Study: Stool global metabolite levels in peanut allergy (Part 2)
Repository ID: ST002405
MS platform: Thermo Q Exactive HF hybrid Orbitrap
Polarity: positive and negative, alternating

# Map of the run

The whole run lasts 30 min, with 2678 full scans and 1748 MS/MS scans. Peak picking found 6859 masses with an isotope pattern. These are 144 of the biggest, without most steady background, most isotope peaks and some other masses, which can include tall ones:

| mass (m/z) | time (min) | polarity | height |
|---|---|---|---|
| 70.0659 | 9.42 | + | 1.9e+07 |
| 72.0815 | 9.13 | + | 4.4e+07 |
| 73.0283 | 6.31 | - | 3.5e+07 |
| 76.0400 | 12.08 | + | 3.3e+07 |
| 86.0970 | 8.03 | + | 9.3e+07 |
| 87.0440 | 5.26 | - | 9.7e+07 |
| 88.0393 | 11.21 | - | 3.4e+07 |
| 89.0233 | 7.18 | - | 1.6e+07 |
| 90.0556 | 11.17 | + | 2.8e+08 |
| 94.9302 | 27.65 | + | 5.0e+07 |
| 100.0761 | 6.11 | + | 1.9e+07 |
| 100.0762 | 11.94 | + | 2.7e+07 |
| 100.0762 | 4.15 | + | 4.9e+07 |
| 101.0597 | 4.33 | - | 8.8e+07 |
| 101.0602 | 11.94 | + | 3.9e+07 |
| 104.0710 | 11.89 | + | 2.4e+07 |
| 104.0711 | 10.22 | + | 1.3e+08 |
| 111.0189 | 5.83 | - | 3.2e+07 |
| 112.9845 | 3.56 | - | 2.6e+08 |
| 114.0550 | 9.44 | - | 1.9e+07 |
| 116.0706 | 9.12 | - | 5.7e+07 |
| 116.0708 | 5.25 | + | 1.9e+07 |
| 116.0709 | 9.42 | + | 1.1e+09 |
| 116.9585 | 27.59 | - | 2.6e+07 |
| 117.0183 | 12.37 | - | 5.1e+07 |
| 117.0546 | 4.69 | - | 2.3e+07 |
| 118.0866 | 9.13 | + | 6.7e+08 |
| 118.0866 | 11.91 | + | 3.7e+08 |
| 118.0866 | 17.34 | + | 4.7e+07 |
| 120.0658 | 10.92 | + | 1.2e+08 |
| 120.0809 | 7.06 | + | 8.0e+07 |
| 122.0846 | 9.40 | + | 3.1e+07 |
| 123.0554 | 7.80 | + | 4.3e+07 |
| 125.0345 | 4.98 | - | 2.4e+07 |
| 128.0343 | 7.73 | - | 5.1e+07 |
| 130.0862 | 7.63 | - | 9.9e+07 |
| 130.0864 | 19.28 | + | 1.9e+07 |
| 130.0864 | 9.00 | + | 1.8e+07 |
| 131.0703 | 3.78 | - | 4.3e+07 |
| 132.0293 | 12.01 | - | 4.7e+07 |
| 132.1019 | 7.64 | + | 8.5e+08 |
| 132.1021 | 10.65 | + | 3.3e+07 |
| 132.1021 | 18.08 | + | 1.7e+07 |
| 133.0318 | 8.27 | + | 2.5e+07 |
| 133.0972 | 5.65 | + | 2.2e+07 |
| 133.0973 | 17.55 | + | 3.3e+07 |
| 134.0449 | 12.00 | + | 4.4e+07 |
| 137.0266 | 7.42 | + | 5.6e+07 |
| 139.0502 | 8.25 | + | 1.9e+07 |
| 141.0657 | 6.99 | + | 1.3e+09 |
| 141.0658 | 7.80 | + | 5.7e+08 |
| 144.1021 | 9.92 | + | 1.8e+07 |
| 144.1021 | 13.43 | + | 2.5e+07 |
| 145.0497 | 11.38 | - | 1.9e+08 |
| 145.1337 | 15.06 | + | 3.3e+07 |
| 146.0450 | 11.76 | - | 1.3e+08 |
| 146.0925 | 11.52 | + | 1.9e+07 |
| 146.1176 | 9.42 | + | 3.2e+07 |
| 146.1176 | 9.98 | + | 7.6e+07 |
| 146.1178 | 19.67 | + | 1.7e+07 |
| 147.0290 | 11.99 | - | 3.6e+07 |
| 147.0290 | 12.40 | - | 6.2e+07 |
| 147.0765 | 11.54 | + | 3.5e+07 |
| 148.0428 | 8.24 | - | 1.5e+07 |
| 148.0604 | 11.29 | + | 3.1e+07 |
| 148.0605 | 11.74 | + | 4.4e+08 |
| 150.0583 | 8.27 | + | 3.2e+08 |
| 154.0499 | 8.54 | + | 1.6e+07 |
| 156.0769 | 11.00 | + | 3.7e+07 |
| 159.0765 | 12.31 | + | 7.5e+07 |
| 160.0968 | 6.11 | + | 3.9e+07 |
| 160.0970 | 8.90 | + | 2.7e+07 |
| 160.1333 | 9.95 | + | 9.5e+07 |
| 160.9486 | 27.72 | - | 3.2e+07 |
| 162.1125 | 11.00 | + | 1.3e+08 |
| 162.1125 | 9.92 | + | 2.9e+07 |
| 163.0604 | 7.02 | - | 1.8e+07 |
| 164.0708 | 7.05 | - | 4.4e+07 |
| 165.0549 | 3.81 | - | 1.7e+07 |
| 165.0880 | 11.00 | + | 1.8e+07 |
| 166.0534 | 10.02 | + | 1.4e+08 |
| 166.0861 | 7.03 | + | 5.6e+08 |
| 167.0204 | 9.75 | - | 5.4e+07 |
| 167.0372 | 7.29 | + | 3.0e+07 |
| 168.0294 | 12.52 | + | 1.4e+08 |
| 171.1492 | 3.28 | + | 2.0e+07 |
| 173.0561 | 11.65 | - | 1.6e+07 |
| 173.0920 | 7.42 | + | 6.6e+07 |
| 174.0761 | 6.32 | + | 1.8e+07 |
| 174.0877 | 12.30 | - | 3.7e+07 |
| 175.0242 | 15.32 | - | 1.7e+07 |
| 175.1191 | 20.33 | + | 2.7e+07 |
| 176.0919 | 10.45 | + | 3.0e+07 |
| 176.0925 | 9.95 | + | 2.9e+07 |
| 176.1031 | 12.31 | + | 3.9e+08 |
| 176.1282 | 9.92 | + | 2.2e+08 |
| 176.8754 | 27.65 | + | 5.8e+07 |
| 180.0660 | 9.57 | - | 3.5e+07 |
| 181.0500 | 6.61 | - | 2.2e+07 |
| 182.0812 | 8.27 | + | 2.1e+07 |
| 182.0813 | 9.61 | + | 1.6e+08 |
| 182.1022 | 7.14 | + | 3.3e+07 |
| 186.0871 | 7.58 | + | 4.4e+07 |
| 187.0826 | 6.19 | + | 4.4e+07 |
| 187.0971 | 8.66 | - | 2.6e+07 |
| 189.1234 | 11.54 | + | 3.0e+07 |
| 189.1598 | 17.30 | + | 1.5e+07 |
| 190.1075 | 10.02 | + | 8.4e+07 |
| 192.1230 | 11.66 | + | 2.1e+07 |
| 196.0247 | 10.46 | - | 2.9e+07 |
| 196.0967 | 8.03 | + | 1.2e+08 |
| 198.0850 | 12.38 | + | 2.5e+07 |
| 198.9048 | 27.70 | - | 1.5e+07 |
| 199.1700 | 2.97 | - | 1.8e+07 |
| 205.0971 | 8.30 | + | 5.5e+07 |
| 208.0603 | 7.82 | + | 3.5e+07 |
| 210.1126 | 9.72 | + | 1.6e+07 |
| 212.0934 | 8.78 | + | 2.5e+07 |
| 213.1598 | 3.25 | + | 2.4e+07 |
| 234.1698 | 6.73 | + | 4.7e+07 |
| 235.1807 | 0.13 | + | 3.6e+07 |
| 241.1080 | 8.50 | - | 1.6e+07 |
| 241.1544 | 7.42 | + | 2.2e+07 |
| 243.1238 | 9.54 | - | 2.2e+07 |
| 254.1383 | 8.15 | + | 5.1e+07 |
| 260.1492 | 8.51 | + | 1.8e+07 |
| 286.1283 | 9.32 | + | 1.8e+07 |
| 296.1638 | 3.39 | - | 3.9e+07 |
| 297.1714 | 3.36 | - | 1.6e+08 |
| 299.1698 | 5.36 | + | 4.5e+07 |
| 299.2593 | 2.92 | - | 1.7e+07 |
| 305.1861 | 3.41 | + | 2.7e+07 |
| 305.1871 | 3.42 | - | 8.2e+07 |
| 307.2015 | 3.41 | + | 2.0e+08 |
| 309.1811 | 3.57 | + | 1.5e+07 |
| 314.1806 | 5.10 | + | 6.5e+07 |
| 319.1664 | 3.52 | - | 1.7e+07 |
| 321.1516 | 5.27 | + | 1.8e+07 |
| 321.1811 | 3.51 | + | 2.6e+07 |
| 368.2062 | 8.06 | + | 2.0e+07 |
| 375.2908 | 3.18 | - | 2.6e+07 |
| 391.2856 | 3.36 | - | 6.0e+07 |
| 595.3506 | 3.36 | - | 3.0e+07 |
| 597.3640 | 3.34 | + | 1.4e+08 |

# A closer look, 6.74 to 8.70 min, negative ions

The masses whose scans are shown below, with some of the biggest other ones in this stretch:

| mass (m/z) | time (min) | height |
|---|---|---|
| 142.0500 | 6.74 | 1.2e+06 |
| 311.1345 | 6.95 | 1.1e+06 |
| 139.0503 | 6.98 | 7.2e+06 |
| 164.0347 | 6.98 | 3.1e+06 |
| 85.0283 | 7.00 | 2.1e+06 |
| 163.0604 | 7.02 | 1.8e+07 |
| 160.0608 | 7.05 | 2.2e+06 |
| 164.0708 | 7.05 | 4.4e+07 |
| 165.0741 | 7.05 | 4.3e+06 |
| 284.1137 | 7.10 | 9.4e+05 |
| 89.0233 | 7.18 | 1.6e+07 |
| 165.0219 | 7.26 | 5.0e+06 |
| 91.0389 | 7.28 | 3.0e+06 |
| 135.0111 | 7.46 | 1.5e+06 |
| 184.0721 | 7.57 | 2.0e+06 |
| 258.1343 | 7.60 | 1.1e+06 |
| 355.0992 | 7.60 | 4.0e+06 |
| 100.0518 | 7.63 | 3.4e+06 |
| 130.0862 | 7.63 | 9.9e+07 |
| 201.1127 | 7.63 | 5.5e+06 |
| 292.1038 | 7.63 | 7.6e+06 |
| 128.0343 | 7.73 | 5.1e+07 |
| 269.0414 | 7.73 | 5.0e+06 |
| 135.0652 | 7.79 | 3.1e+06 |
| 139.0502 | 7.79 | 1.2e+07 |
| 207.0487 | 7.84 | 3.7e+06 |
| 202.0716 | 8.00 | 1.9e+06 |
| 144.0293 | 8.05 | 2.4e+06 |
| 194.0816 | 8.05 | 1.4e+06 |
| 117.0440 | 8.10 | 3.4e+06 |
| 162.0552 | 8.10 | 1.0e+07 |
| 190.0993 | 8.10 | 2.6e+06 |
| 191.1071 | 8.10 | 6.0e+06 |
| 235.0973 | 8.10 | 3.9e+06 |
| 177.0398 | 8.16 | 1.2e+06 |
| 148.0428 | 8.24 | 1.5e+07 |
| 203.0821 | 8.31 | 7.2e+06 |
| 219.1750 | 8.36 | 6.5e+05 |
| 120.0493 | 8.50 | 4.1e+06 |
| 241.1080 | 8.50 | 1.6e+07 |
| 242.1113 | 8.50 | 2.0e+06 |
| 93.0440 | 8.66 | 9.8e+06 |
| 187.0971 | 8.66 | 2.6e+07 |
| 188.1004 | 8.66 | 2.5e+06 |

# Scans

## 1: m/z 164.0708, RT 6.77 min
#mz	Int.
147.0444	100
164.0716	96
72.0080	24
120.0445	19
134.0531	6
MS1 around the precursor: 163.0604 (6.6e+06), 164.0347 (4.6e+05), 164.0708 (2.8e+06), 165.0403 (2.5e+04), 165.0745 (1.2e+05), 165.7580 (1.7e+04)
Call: [M-H]- of C9H11NO2, probably Phenylalanine, NC(Cc1ccccc1)C(=O)O. Likely class: Carboxylic acids and derivatives. This scan alone may not settle the call.
Peaks:
- 164.0716 C9H10NO2- (precursor)
- 147.0444 C9H7O2- (loss of NH3)
Possible structures for C9H11NO2 [M-H]- (probability):
- Phenylalanine, NC(Cc1ccccc1)C(=O)O, p=0.90
- none of these, p=0.10

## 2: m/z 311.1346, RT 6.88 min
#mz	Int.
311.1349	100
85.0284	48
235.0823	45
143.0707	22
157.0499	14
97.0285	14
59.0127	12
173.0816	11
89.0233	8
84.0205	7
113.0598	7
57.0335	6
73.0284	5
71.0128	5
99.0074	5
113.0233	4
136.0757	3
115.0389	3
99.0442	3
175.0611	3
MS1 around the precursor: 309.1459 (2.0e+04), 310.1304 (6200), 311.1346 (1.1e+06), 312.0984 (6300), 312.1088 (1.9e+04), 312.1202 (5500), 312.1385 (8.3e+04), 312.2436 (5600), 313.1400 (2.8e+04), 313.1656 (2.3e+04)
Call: Ion formula probably C12H23O9-.

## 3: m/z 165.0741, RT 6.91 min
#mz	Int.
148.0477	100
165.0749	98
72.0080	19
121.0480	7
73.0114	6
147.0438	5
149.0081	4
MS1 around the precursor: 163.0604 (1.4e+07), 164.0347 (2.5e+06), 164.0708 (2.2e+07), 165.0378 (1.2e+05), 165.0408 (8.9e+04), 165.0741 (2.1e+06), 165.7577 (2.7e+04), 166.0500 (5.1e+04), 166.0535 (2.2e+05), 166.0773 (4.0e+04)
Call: Ion formula probably C9H10NO2-. The selected precursor is its M+1 isotope peak.

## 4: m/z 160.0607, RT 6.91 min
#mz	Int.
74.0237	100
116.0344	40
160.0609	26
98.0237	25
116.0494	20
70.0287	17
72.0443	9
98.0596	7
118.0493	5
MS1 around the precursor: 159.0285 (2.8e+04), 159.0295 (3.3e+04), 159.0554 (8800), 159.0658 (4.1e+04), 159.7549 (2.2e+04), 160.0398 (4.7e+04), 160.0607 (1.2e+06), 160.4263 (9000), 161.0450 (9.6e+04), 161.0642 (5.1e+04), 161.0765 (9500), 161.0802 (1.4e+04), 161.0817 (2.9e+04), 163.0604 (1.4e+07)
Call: Level 2: C6H11NO4 | [M-H]- | CC(O)=NC(C(=O)O)C(C)O.
Peaks:
- 160.0609 C6H10NO4- (precursor)
- 116.0344 C4H6NO3- (loss of C2H4O)

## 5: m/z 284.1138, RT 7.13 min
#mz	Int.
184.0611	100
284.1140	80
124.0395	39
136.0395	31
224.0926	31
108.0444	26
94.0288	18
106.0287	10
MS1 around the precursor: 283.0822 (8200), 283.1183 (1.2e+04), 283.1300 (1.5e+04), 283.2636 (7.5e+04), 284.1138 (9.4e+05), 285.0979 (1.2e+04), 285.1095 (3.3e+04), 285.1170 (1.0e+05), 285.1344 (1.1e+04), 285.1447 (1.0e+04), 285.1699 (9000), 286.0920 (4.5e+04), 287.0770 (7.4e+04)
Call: Ion formula probably C13H18NO6-.
Peaks:
- 284.1140 C13H18NO6- (precursor)
- 224.0926 C11H14NO4- (loss of C2H4O2)
- 184.0611 C8H10NO4- (loss of C5H8O2)
- 136.0395 C7H6NO2- (loss of C6H12O4)

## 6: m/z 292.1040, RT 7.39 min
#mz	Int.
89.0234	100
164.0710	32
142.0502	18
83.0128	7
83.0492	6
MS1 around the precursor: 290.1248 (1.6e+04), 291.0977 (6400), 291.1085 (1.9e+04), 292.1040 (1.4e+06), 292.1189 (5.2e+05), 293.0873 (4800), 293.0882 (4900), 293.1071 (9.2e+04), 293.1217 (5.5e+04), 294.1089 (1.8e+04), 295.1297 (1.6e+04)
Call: Precursor loses C8H13NO5 to 89.0234.

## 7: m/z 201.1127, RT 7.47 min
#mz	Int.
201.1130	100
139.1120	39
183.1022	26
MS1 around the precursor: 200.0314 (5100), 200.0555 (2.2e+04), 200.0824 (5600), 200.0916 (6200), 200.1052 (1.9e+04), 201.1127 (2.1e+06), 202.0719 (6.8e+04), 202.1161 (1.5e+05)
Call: [M-H]- of C10H18O4, probably Sebacic acid, O=C(O)CCCCCCCCC(=O)O. Likely class: Fatty Acyls.
Peaks:
- 201.1130 C10H17O4- (precursor)
- 183.1022 C10H15O3- (loss of H2O)
- 139.1120 C9H15O- (loss of CH2O3)
Possible structures for C10H18O4 [M-H]- (probability):
- Sebacic acid, O=C(O)CCCCCCCCC(=O)O, p=0.82
- none of these, p=0.18

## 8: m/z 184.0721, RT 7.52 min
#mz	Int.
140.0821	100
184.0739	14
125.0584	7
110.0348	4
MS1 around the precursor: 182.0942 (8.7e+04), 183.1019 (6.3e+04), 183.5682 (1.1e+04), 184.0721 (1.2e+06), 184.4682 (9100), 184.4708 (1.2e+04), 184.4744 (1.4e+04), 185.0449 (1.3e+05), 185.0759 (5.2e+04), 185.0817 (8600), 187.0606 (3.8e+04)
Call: Ranked ion formulas (unconfirmed): C7H10N3O3- 0.60. If right, neutral C7H11N3O3, [M-H]-. Precursor loses CO2 to 140.0821.

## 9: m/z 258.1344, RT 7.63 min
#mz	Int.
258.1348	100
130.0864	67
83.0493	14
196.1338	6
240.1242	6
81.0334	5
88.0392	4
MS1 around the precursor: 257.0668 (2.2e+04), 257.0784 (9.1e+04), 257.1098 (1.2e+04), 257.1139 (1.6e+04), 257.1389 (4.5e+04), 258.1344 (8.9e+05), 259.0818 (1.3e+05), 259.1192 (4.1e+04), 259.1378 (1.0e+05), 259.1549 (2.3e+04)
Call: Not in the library, but it fragments like Adipoylglycine (O=C(O)CCCCC(=O)NCC(=O)O) offset by +56.0626 = +C4H8. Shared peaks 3, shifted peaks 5. Likely C12H21NO5, observed as [M-H]-. The scaffold is a hypothesis.
Peaks:
- 258.1348 C12H20NO5- (precursor)
- 240.1242 C12H18NO4- (loss of H2O)
- 196.1338 C11H18NO2- (loss of CH2O3)
- 130.0864 C6H12NO2- (loss of C6H8O3)
- 83.0493 C5H7O- (loss of C7H13NO4)

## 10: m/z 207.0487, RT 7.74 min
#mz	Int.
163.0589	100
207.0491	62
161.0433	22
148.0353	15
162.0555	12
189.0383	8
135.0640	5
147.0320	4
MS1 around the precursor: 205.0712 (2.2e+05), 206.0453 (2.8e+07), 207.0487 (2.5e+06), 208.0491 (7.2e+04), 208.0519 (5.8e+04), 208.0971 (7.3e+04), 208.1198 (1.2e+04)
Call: Ranked ion formulas (unconfirmed): C11H11O2S- 0.65. If C11H11O2S-: fragments: 189.0383 C11H9OS-, 163.0589 C10H11S-, 161.0433 C10H9S-. Precursor loses CO2 to 163.0589, CH2O2 to 161.0433.

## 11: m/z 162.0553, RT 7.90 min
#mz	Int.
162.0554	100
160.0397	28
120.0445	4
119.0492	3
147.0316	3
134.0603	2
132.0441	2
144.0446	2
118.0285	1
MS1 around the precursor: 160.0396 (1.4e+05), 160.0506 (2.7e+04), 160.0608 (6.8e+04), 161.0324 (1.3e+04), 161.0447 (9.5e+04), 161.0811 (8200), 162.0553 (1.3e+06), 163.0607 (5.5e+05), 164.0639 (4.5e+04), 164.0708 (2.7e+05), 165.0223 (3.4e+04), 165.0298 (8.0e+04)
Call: Precursor loses C2H2O to 120.0445, HNCO to 119.0492.

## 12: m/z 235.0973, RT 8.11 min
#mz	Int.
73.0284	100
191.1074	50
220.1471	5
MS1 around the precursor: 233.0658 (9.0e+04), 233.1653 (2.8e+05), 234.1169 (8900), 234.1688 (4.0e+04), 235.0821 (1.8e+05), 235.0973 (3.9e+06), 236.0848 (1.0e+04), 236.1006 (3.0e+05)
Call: The ion is C13H15O4-.

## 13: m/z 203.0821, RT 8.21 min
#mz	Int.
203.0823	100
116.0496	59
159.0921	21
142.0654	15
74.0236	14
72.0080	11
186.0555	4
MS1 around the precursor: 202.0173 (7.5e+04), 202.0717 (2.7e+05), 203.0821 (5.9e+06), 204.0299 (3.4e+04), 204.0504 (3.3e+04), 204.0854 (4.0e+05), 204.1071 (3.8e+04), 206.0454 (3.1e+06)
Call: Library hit: Tryptophan; C11H12N2O2; [M-H]-; NC(Cc1c[nH]c2ccccc12)C(=O)O. Class: Organoheterocyclic compounds > Indoles and derivatives.
Peaks:
- 203.0823 C11H11N2O2- (precursor)
- 186.0555 C11H8NO2- (loss of NH3)
- 159.0921 C10H11N2- (loss of CO2)
- 142.0654 C10H8N- (loss of CH3NO2)

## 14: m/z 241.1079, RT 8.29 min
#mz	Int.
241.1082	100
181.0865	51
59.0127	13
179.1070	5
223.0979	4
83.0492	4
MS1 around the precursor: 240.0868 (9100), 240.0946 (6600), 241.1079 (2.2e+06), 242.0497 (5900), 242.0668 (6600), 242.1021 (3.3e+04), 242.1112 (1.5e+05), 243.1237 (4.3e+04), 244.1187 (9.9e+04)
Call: The ion is C12H17O5-.
Peaks:
- 241.1082 C12H17O5- (precursor)
- 223.0979 C12H15O4- (loss of H2O)
- 181.0865 C10H13O3- (loss of C2H4O2)
- 179.1070 C11H15O2- (loss of CH2O3)

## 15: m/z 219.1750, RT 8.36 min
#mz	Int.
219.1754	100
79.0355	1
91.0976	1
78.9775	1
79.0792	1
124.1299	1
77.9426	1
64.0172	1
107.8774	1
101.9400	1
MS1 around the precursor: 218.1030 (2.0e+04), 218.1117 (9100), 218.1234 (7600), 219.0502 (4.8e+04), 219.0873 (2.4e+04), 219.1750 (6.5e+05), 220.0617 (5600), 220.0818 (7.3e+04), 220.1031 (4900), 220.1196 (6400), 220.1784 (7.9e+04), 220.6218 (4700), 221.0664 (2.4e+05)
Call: Ion formula probably C15H23O-. This scan alone may not settle the call.

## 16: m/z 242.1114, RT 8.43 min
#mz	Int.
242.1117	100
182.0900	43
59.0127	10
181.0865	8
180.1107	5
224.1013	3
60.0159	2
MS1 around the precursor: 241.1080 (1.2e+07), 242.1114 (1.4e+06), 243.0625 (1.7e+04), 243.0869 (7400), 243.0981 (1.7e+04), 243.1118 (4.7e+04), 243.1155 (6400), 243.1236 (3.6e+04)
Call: Ion formula probably C12H17O5-. The selected precursor is its M+1 isotope peak.

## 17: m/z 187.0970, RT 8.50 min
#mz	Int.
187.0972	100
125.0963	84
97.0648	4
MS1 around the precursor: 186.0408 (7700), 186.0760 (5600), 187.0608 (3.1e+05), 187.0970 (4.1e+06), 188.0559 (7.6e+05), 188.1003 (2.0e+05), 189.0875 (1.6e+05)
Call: Ion formula probably C9H15O4-. This spectrum alone may not be enough to confirm it.
Peaks:
- 187.0972 C9H15O4- (precursor)
- 125.0963 C8H13O- (loss of CH2O3)
Possible structures for C9H16O4 [M-H]- (probability):
- Azelaic acid, O=C(O)CCCCCCCC(=O)O, p=0.21
- 3,4-dimethylheptanedioic acid, CC(CCC(=O)O)C(C)CC(=O)O, p=0.07
- 4-methyloctanedioic acid, CC(CCCC(=O)O)CCC(=O)O, p=0.03
- none of these, p=0.69

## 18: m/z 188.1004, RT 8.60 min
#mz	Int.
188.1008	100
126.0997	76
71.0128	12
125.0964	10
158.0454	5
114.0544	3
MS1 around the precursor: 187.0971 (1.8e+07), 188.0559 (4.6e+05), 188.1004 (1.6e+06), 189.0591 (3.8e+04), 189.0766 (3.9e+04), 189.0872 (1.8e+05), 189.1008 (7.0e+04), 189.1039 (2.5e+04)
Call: Ion formula probably C9H15O4-. The selected precursor is its M+1 isotope peak.

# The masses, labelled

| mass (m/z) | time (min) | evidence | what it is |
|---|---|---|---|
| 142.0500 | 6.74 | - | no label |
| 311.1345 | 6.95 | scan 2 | tentatively C12H23O9- |
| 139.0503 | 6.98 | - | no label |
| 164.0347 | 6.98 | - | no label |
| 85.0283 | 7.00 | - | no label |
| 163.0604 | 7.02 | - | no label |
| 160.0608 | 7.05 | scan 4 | putatively CC(O)=NC(C(=O)O)C(C)O, C6H11NO4 [M-H]- |
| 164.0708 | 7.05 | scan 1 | likely Phenylalanine, C9H11NO2 [M-H]- |
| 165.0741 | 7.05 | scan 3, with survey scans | probably an isotope peak of 164.0708 |
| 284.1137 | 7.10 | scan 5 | tentatively C13H18NO6- |
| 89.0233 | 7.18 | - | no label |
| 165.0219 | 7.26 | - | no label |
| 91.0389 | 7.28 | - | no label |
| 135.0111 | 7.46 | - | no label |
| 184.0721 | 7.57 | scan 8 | no label |
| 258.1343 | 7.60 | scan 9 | probably C12H21NO5 [M-H]- |
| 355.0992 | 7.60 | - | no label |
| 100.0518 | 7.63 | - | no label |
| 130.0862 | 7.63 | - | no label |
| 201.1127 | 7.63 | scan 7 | likely Sebacic acid, C10H18O4 [M-H]- |
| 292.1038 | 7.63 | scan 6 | no label |
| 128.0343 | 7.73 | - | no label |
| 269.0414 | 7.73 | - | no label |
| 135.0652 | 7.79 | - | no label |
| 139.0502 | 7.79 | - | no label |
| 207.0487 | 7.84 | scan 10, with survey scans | probably an isotope peak of 206.0453 |
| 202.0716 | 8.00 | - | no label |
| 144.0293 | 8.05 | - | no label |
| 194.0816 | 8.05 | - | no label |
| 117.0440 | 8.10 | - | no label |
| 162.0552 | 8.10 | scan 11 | no label |
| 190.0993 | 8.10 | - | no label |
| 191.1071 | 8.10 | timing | probably an in-source fragment of the molecule that gives 235.0973 (C13H15O4-) |
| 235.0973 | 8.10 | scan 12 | probably C13H15O4- |
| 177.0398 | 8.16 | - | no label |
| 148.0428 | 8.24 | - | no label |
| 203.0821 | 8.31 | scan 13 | putatively Tryptophan, C11H12N2O2 [M-H]- |
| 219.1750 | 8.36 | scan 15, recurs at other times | tentatively C15H23O- (perhaps background, or a peak's tail) |
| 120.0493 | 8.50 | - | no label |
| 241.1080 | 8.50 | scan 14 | C12H17O5- |
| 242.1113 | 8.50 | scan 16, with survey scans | probably an isotope peak of 241.1080 |
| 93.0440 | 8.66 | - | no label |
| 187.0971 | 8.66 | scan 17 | tentatively C9H15O4- |
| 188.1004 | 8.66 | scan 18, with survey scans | probably an isotope peak of 187.0971 |